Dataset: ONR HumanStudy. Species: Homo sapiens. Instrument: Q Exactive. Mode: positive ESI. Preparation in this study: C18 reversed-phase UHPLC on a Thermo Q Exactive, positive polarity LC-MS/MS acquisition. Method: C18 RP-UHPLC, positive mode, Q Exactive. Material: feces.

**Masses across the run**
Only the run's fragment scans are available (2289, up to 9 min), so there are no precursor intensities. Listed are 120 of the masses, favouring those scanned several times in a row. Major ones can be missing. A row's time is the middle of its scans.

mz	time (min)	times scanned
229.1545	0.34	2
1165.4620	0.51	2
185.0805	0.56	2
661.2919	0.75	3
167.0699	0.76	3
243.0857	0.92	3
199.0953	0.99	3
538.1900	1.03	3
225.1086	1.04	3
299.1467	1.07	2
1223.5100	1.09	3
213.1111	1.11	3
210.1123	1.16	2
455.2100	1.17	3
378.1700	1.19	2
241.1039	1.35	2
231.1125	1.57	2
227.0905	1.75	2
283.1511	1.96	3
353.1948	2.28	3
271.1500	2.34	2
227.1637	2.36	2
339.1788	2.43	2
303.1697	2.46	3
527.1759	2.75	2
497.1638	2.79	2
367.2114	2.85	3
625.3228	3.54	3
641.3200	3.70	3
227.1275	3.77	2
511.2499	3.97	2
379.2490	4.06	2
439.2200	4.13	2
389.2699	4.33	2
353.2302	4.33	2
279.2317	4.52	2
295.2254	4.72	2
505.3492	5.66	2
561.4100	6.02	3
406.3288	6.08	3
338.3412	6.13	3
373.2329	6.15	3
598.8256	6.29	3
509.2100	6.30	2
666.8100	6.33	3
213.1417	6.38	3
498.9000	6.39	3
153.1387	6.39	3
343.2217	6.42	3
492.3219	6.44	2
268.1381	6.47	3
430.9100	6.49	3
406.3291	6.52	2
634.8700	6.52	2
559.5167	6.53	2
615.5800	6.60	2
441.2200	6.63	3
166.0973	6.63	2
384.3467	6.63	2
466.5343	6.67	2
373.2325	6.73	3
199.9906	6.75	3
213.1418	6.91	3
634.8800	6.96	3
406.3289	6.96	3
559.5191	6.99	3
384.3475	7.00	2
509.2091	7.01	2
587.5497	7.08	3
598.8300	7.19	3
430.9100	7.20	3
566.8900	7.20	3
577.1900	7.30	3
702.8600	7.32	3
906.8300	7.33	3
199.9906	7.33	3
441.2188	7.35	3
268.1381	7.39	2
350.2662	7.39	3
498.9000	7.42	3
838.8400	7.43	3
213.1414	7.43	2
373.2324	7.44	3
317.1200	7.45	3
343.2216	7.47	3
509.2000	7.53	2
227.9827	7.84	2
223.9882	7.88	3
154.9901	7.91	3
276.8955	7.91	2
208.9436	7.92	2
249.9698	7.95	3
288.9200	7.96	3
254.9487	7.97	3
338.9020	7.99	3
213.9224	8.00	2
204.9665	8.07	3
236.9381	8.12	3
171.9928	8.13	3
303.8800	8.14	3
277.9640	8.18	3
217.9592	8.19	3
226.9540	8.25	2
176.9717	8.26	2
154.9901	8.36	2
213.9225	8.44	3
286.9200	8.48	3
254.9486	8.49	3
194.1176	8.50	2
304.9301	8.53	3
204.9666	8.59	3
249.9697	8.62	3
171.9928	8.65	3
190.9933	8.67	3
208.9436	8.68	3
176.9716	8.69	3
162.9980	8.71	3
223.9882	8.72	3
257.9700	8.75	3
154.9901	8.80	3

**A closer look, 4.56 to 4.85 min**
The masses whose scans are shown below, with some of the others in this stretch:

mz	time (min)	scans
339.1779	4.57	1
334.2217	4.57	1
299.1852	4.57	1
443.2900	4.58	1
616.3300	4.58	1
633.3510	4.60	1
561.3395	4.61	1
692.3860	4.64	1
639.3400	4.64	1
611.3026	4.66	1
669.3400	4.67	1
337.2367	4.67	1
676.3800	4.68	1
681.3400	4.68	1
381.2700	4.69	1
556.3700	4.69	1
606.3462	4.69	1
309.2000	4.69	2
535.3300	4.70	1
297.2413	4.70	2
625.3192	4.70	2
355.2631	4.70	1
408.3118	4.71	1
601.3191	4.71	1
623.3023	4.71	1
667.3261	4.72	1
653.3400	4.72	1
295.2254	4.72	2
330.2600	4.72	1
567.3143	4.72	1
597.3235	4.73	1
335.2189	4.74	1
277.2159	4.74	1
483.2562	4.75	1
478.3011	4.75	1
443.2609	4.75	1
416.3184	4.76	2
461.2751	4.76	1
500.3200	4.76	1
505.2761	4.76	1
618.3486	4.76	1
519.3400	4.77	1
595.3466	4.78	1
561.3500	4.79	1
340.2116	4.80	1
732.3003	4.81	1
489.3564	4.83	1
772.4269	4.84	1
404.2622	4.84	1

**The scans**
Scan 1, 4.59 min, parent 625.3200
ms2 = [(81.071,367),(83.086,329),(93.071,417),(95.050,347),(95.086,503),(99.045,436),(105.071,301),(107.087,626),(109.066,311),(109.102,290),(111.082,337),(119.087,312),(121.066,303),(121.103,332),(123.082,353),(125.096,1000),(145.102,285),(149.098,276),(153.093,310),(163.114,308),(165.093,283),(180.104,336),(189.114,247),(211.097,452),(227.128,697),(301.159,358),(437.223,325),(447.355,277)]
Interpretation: Best ion formula, uncertain: C30H50NaO12+. This ion alone may not settle the call.

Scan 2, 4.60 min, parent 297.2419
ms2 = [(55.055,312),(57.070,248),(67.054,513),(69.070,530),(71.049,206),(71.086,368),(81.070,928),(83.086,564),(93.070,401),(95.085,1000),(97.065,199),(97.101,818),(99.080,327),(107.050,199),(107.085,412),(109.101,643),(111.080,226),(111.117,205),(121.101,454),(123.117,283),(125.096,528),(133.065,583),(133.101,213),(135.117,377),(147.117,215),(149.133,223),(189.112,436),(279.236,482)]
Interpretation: Best ion formula, uncertain: C18H33O3+. This scan alone may not settle the call. (p = 0.82).
Peak assignments:
  m/z 55.055 C4H7+
  m/z 57.070 C4H9+
  m/z 67.054 C5H7+
  m/z 69.070 C5H9+
  m/z 71.049 C4H7O+
  m/z 71.086 C5H11+
  m/z 81.070 C6H9+
  m/z 83.086 C6H11+
  m/z 93.070 C7H9+
  m/z 95.085 C7H11+
  m/z 97.065 C6H9O+
  m/z 97.101 C7H13+
  m/z 99.080 C6H11O+
  m/z 107.085 C8H11+
  m/z 109.101 C8H13+
  m/z 111.080 C7H11O+
  m/z 111.117 C8H15+
  m/z 121.101 C9H13+
  m/z 123.117 C9H15+
  m/z 133.065 C9H9O+
  m/z 133.101 C10H13+
  m/z 135.117 C10H15+
  m/z 147.117 C11H15+
  m/z 149.133 C11H17+

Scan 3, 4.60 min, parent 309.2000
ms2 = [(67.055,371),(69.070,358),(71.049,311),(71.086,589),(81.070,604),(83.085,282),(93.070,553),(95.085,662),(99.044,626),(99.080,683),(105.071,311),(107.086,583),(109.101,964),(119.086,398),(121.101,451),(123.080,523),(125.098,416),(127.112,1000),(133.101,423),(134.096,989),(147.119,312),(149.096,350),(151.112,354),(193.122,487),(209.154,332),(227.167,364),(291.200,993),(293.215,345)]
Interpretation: Small ions: 134.096 C9H12N+, 133.101 C10H13+, 121.101 C9H13+, 119.086 C9H11+, 109.101 C8H13+, 107.086 C8H11+, 95.085 C7H11+, 93.070 C7H9+, 83.085 C6H11+, 81.070 C6H9+, 71.086 C5H11+, 71.049 C4H7O+, 69.070 C5H9+, 67.055 C5H7+. No confident formula. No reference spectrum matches.

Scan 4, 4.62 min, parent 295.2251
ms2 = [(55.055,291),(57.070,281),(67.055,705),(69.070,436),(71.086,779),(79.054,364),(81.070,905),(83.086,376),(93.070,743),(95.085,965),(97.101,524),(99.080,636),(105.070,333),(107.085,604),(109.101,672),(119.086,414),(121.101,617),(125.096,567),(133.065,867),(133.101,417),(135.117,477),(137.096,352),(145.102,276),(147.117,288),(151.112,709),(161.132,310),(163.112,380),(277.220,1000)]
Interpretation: Ion C18H31O3+, likely [M+H]+ of C18H30O3; structure open. (p = 0.90).
Peak assignments:
  m/z 55.055 C4H7+
  m/z 57.070 C4H9+
  m/z 67.055 C5H7+
  m/z 69.070 C5H9+
  m/z 71.086 C5H11+
  m/z 79.054 C6H7+
  m/z 81.070 C6H9+
  m/z 83.086 C6H11+
  m/z 93.070 C7H9+
  m/z 95.085 C7H11+
  m/z 97.101 C7H13+
  m/z 99.080 C6H11O+
  m/z 105.070 C8H9+
  m/z 107.085 C8H11+
  m/z 109.101 C8H13+
  m/z 119.086 C9H11+
  m/z 121.101 C9H13+
  m/z 133.065 C9H9O+
  m/z 133.101 C10H13+
  m/z 135.117 C10H15+
  m/z 137.096 C9H13O+
  m/z 145.102 C11H13+
  m/z 147.117 C11H15+
  m/z 151.112 C10H15O+
  m/z 161.132 C12H17+
  m/z 163.112 C11H15O+

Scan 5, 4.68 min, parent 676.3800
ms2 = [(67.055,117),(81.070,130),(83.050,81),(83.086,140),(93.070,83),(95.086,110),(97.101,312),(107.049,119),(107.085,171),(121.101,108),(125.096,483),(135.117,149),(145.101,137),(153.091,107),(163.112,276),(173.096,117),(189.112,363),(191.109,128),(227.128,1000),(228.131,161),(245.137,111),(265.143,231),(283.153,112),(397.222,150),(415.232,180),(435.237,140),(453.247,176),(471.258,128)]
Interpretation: Small ions: 145.101 C11H13+, 135.117 C10H15+, 121.101 C9H13+, 107.085 C8H11+, 97.101 C7H13+, 95.086 C7H11+, 93.070 C7H9+, 83.086 C6H11+, 83.050 C5H7O+, 81.070 C6H9+, 67.055 C5H7+. No confident formula. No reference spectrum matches.

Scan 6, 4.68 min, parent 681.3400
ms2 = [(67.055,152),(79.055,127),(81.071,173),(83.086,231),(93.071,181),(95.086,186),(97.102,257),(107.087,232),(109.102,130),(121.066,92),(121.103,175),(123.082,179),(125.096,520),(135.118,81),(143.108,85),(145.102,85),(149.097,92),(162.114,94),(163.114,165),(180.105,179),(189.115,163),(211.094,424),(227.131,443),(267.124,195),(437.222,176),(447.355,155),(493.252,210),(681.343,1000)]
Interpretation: Small ions: 109.102 C8H13+, 97.102 C7H13+, 95.086 C7H11+, 93.071 C7H9+, 83.086 C6H11+, 81.071 C6H9+, 79.055 C6H7+, 67.055 C5H7+. No confident formula. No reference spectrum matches.

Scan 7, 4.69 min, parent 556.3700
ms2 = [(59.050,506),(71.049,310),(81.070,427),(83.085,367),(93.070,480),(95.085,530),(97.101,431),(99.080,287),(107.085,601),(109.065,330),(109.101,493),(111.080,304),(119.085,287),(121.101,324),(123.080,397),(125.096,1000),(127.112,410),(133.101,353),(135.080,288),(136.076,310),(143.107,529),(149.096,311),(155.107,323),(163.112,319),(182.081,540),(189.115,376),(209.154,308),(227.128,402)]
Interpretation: Small ions: 133.101 C10H13+, 121.101 C9H13+, 119.085 C9H11+, 109.101 C8H13+, 107.085 C8H11+, 97.101 C7H13+, 95.085 C7H11+, 93.070 C7H9+, 83.085 C6H11+, 81.070 C6H9+, 71.049 C4H7O+, 59.050 C3H7O+. Formula candidates: C26H54NO11+, score 0.09. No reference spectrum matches.

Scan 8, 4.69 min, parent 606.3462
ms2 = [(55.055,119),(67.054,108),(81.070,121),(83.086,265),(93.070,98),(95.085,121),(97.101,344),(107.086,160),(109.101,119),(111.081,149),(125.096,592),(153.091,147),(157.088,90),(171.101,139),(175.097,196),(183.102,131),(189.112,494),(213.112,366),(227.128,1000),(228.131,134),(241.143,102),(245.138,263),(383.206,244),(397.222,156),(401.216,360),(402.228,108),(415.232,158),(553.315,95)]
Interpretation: Best ion formula, uncertain: C29H52NO12+.
Peak assignments:
  m/z 55.055 C4H7+
  m/z 67.054 C5H7+
  m/z 81.070 C6H9+
  m/z 83.086 C6H11+
  m/z 93.070 C7H9+
  m/z 95.085 C7H11+
  m/z 97.101 C7H13+
  m/z 107.086 C8H11+
  m/z 109.101 C8H13+
  m/z 111.081 C7H11O+
  m/z 153.091 C9H13O2+
  m/z 171.101 C9H15O3+
  m/z 175.097 C8H15O4+
  m/z 183.102 C10H15O3+
  m/z 189.112 C9H17O4+
  m/z 213.112 C11H17O4+
  m/z 227.128 C12H19O4+
  m/z 241.143 C13H21O4+
  m/z 245.138 C12H21O5+
  m/z 383.206 C20H31O7+
  m/z 397.222 C21H33O7+
  m/z 401.216 C20H33O8+
  m/z 415.232 C21H35O8+

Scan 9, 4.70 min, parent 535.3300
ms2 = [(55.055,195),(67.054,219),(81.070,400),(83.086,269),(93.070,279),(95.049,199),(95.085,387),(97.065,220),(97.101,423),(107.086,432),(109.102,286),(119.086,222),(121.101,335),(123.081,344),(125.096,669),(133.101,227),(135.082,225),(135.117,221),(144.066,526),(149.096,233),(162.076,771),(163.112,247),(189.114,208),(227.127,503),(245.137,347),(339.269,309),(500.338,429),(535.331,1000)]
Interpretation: Small ions: 149.096 C10H13O+, 144.066 C6H10NO3+, 135.117 C10H15+, 133.101 C10H13+, 121.101 C9H13+, 119.086 C9H11+, 107.086 C8H11+, 97.101 C7H13+, 95.085 C7H11+, 93.070 C7H9+, 83.086 C6H11+, 81.070 C6H9+, 67.054 C5H7+, 55.055 C4H7+. No confident formula. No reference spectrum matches.

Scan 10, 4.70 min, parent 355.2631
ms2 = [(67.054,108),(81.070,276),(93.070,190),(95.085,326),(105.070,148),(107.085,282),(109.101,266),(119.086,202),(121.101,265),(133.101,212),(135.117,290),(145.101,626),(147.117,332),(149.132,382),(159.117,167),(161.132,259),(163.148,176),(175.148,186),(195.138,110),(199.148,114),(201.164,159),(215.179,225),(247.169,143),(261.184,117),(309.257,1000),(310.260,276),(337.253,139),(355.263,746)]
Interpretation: The ion is C24H35O2+. Possibly formed in the source. (p = 1.00).
Peak assignments:
  m/z 67.054 C5H7+
  m/z 81.070 C6H9+
  m/z 93.070 C7H9+
  m/z 95.085 C7H11+
  m/z 105.070 C8H9+
  m/z 107.085 C8H11+
  m/z 109.101 C8H13+
  m/z 119.086 C9H11+
  m/z 121.101 C9H13+
  m/z 133.101 C10H13+
  m/z 135.117 C10H15+
  m/z 145.101 C11H13+
  m/z 147.117 C11H15+
  m/z 149.132 C11H17+
  m/z 159.117 C12H15+
  m/z 161.132 C12H17+
  m/z 163.148 C12H19+
  m/z 175.148 C13H19+
  m/z 195.138 C12H19O2+
  m/z 199.148 C15H19+
  m/z 201.164 C15H21+
  m/z 215.179 C16H23+
  m/z 247.169 C16H23O2+
  m/z 261.184 C17H25O2+ (C7H10 lost)
  m/z 309.257 C23H33+ (CH2O2 lost)
  m/z 337.253 C24H33O+ (H2O lost)
  m/z 355.263 C24H35O2+ (precursor)

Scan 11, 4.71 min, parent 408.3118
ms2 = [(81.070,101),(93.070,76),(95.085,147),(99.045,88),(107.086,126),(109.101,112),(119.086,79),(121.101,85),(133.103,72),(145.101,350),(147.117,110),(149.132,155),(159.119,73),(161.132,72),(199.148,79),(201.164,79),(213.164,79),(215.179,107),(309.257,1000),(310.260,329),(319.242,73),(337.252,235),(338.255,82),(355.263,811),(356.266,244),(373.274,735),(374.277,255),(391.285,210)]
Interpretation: Level 3: C24H38O4 | [M+NH4]+ | 12-Ketolithocholic acid or isomer | CC(CCC(=O)O)C1CCC2C3CCC4CC(O)CCC4(C)C3CC(=O)C12C.
Peak assignments:
  m/z 81.070 C6H9+
  m/z 93.070 C7H9+
  m/z 95.085 C7H11+
  m/z 107.086 C8H11+
  m/z 109.101 C8H13+
  m/z 119.086 C9H11+
  m/z 121.101 C9H13+
  m/z 145.101 C11H13+
  m/z 147.117 C11H15+
  m/z 149.132 C11H17+
  m/z 161.132 C12H17+
  m/z 199.148 C15H19+
  m/z 201.164 C15H21+
  m/z 213.164 C16H21+
  m/z 215.179 C16H23+
  m/z 309.257 C23H33+
  m/z 337.252 C24H33O+
  m/z 355.263 C24H35O2+ (2 H2O + NH3 lost)
  m/z 373.274 C24H37O3+ (H2O + NH3 lost)
  m/z 391.285 C24H39O4+ (NH3 lost)

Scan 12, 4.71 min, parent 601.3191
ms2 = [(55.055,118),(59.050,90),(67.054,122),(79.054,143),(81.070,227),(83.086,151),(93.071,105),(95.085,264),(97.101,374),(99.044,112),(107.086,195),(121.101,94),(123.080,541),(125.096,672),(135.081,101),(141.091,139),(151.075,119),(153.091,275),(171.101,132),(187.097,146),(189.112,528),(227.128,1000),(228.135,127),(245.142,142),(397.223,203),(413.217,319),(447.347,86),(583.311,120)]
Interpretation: Ion C30H49O12+, likely [M+H]+ of C30H48O12; structure open. This scan alone may not settle the call. (p = 0.80).
Peak assignments:
  m/z 55.055 C4H7+
  m/z 59.050 C3H7O+
  m/z 67.054 C5H7+
  m/z 79.054 C6H7+
  m/z 81.070 C6H9+
  m/z 83.086 C6H11+
  m/z 93.071 C7H9+
  m/z 95.085 C7H11+
  m/z 97.101 C7H13+
  m/z 99.044 C5H7O2+
  m/z 107.086 C8H11+
  m/z 121.101 C9H13+
  m/z 135.081 C9H11O+
  m/z 141.091 C8H13O2+
  m/z 151.075 C9H11O2+
  m/z 153.091 C9H13O2+
  m/z 171.101 C9H15O3+
  m/z 187.097 C9H15O4+
  m/z 189.112 C9H17O4+
  m/z 227.128 C12H19O4+
  m/z 397.223 C21H33O7+
  m/z 413.217 C21H33O8+
  m/z 583.311 C30H47O11+ (H2O lost)

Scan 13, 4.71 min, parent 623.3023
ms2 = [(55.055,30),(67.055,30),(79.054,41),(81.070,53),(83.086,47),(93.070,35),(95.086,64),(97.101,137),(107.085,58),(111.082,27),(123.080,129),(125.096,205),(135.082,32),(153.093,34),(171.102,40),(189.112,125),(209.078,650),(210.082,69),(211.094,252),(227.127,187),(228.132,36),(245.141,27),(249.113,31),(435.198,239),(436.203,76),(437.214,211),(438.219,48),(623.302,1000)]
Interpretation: Elutes with scan 12, and together they fit one molecule, C30H48O12, as [M+H]+ there and [M+Na]+ here. The ion is then C30H48NaO12+.
Peak assignments:
  m/z 55.055 C4H7+
  m/z 67.055 C5H7+
  m/z 79.054 C6H7+
  m/z 81.070 C6H9+
  m/z 83.086 C6H11+
  m/z 93.070 C7H9+
  m/z 95.086 C7H11+
  m/z 97.101 C7H13+
  m/z 107.085 C8H11+
  m/z 171.102 C9H15O3+
  m/z 189.112 C9H17O4+
  m/z 209.078 C9H14NaO4+
  m/z 211.094 C9H16NaO4+
  m/z 227.127 C12H19O4+
  m/z 249.113 C14H17O4+
  m/z 623.302 C30H48NaO12+ (precursor)

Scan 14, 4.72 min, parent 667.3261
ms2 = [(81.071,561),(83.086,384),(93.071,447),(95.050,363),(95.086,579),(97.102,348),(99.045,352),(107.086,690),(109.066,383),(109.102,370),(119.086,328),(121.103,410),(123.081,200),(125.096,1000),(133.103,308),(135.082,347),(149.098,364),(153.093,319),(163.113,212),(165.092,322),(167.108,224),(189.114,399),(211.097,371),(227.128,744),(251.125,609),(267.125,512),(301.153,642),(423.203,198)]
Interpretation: Small ions: 119.086 C9H11+, 107.086 C8H11+, 99.045 C5H7O2+, 97.102 C7H13+, 95.086 C7H11+, 83.086 C6H11+, 81.071 C6H9+. No confident formula. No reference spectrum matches.

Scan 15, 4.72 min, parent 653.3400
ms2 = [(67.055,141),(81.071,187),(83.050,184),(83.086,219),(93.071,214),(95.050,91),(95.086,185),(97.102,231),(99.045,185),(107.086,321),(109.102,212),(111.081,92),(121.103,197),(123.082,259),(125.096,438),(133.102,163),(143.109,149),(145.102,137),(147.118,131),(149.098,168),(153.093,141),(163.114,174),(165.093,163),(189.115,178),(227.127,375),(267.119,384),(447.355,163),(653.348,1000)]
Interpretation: Small ions: 111.081 C7H11O+, 107.086 C8H11+, 99.045 C5H7O2+, 97.102 C7H13+, 95.086 C7H11+, 95.050 C6H7O+, 93.071 C7H9+, 83.086 C6H11+, 83.050 C5H7O+, 81.071 C6H9+, 67.055 C5H7+. No confident formula. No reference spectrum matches.

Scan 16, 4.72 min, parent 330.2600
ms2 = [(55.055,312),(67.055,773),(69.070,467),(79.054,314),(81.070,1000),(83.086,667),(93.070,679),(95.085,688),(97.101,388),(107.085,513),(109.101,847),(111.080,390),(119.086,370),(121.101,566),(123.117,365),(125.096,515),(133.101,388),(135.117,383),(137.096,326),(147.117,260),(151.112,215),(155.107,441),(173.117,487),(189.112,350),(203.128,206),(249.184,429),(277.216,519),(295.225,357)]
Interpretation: Small ions: 123.117 C9H15+, 121.101 C9H13+, 119.086 C9H11+, 109.101 C8H13+, 107.085 C8H11+, 97.101 C7H13+, 95.085 C7H11+, 93.070 C7H9+, 83.086 C6H11+, 81.070 C6H9+, 79.054 C6H7+, 69.070 C5H9+, 67.055 C5H7+, 55.055 C4H7+. No confident formula. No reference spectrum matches.

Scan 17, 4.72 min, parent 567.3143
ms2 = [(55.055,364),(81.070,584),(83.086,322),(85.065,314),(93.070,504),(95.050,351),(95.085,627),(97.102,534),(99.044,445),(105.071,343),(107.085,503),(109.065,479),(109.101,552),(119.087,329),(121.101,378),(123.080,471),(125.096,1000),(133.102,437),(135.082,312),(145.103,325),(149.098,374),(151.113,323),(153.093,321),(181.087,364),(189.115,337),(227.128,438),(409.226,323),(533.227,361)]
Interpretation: Small ions: 133.102 C10H13+, 121.101 C9H13+, 109.101 C8H13+, 107.085 C8H11+, 105.071 C8H9+, 97.102 C7H13+, 95.085 C7H11+, 95.050 C6H7O+, 93.070 C7H9+, 85.065 C5H9O+, 83.086 C6H11+, 81.070 C6H9+, 55.055 C4H7+. Formula candidates: C30H47O10+, score 0.22. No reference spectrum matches.

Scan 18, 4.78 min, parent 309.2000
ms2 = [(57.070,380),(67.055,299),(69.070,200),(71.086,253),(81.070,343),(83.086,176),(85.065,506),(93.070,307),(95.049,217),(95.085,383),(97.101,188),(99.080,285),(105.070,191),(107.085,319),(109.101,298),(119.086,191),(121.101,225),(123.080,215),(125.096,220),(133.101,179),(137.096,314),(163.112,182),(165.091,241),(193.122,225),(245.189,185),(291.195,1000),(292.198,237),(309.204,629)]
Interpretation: Small ions: 133.101 C10H13+, 121.101 C9H13+, 119.086 C9H11+, 109.101 C8H13+, 107.085 C8H11+, 105.070 C8H9+, 97.101 C7H13+, 95.085 C7H11+, 93.070 C7H9+, 83.086 C6H11+, 81.070 C6H9+, 71.086 C5H11+, 69.070 C5H9+, 67.055 C5H7+, 57.070 C4H9+. No confident formula. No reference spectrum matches.

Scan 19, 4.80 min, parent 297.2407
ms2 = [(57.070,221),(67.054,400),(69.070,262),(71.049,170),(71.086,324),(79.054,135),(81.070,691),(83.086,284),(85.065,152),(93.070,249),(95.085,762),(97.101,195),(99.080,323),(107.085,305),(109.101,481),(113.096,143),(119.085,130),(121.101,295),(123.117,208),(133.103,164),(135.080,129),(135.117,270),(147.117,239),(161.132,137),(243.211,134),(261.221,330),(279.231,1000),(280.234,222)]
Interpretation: The ion is C18H33O3+. (p = 1.00).
Peak assignments:
  m/z 57.070 C4H9+
  m/z 67.054 C5H7+
  m/z 69.070 C5H9+
  m/z 71.049 C4H7O+
  m/z 71.086 C5H11+
  m/z 79.054 C6H7+
  m/z 81.070 C6H9+
  m/z 83.086 C6H11+
  m/z 85.065 C5H9O+
  m/z 93.070 C7H9+
  m/z 95.085 C7H11+
  m/z 97.101 C7H13+
  m/z 99.080 C6H11O+
  m/z 107.085 C8H11+
  m/z 109.101 C8H13+
  m/z 113.096 C7H13O+
  m/z 119.085 C9H11+
  m/z 121.101 C9H13+
  m/z 123.117 C9H15+
  m/z 135.080 C9H11O+
  m/z 135.117 C10H15+
  m/z 147.117 C11H15+
  m/z 161.132 C12H17+
  m/z 243.211 C18H27+ (3 H2O lost)
  m/z 261.221 C18H29O+ (2 H2O lost)
  m/z 279.231 C18H31O2+ (H2O lost)

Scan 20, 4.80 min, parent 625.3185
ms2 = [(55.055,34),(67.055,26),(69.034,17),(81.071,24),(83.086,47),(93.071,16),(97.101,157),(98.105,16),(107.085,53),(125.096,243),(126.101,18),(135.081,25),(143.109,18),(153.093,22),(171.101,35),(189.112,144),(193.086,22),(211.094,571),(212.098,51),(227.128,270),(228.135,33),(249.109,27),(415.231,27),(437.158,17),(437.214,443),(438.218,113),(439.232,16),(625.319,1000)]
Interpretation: Best ion formula, uncertain: C30H50NaO12+.
Peak assignments:
  m/z 55.055 C4H7+
  m/z 67.055 C5H7+
  m/z 81.071 C6H9+
  m/z 83.086 C6H11+
  m/z 97.101 C7H13+
  m/z 107.085 C8H11+
  m/z 135.081 C9H11O+
  m/z 171.101 C9H15O3+
  m/z 189.112 C9H17O4+
  m/z 211.094 C9H16NaO4+
  m/z 227.128 C12H19O4+
  m/z 249.109 C12H18NaO4+
  m/z 625.319 C30H50NaO12+ (precursor)

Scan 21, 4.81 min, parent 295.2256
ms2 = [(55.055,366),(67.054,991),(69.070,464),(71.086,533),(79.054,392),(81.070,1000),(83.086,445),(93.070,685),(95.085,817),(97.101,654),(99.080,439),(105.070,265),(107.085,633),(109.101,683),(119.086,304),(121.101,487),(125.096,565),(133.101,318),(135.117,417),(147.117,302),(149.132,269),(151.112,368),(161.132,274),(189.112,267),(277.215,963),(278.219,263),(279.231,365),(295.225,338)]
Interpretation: The ion is C18H31O3+. (p = 1.00).
Peak assignments:
  m/z 55.055 C4H7+
  m/z 67.054 C5H7+
  m/z 69.070 C5H9+
  m/z 71.086 C5H11+
  m/z 79.054 C6H7+
  m/z 81.070 C6H9+
  m/z 83.086 C6H11+
  m/z 93.070 C7H9+
  m/z 95.085 C7H11+
  m/z 97.101 C7H13+
  m/z 99.080 C6H11O+
  m/z 105.070 C8H9+
  m/z 107.085 C8H11+
  m/z 109.101 C8H13+
  m/z 119.086 C9H11+
  m/z 121.101 C9H13+
  m/z 133.101 C10H13+
  m/z 135.117 C10H15+
  m/z 147.117 C11H15+
  m/z 149.132 C11H17+
  m/z 151.112 C10H15O+
  m/z 161.132 C12H17+
  m/z 277.215 C18H29O2+ (H2O lost)
  m/z 295.225 C18H31O3+ (precursor)

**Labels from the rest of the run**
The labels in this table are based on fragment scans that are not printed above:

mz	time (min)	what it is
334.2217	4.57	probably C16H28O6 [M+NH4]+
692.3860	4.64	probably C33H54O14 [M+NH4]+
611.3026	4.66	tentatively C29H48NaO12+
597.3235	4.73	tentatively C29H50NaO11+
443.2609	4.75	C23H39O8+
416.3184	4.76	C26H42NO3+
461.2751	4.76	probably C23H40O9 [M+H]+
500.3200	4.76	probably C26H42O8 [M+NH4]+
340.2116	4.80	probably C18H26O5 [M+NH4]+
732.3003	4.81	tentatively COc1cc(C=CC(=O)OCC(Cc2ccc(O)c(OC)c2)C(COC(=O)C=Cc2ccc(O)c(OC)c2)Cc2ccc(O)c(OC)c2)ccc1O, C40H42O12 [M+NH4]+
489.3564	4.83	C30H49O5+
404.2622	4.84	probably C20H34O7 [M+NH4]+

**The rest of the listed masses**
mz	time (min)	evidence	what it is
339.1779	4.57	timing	probably [M+Na]+ of the molecule that gives 334.2217 (C16H28O6)
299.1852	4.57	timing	probably [M+H-H2O]+ of the molecule that gives 334.2217 (C16H28O6)
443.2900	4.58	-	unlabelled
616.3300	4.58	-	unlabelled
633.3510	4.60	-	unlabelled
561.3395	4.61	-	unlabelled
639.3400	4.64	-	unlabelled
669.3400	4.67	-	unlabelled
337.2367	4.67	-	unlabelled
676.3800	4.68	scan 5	unlabelled
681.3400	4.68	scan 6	unlabelled
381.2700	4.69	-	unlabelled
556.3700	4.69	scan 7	unlabelled
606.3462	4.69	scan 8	tentatively C29H52NO12+
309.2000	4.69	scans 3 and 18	unlabelled
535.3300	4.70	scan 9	unlabelled
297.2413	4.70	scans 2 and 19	tentatively C18H33O3+
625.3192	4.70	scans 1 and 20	tentatively C30H50NaO12+
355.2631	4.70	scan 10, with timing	probably [M+H-2H2O]+ of the molecule that gives 408.3118 (tentatively 12-Ketolithocholic acid or an isomer)
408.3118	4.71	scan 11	tentatively 12-Ketolithocholic acid or an isomer, C24H38O4 [M+NH4]+
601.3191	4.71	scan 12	probably C30H48O12 [M+H]+
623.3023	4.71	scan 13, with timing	probably [M+Na]+ of the molecule that gives 601.3191 (C30H48O12)
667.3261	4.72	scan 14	unlabelled
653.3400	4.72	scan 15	unlabelled
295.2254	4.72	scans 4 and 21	probably C18H30O3 [M+H]+
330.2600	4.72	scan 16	unlabelled
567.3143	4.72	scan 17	unlabelled
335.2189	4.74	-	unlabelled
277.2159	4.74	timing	probably [M+H-H2O]+ of the molecule that gives 295.2254 (C18H30O3)
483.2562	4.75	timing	probably [M+Na]+ of the molecule that gives 461.2751 (C23H40O9)
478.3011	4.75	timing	probably [M+NH4]+ of the molecule that gives 461.2751 (C23H40O9)
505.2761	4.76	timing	probably [M+Na]+ of the molecule that gives 500.3200 (C26H42O8)
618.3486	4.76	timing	probably [M+NH4]+ of the molecule that gives 601.3191 (C30H48O12)
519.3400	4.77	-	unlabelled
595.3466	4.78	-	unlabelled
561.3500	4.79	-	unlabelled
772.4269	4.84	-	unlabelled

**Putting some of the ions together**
- At 4.57 min, 3 masses probably come from one molecule, C16H28O6: 334.2217 [M+NH4]+, 339.1779 [M+Na]+ and 299.1852 [M+H-H2O]+.
- At 4.71 min, 2 masses probably come from one molecule, tentatively 12-Ketolithocholic acid or an isomer (C24H38O4): 408.3118 [M+NH4]+ and 355.2631 [M+H-2H2O]+.
- At 4.71 min, 3 masses probably come from one molecule, C30H48O12: 601.3191 [M+H]+, 623.3023 [M+Na]+ and 618.3486 [M+NH4]+.
- At 4.72 min, 2 masses probably come from one molecule, C18H30O3: 295.2254 [M+H]+ and 277.2159 [M+H-H2O]+.
- At 4.76 min, 3 masses probably come from one molecule, C23H40O9: 461.2751 [M+H]+, 483.2562 [M+Na]+ and 478.3011 [M+NH4]+.
- At 4.76 min, 2 masses probably come from one molecule, C26H42O8: 500.3200 [M+NH4]+ and 505.2761 [M+Na]+.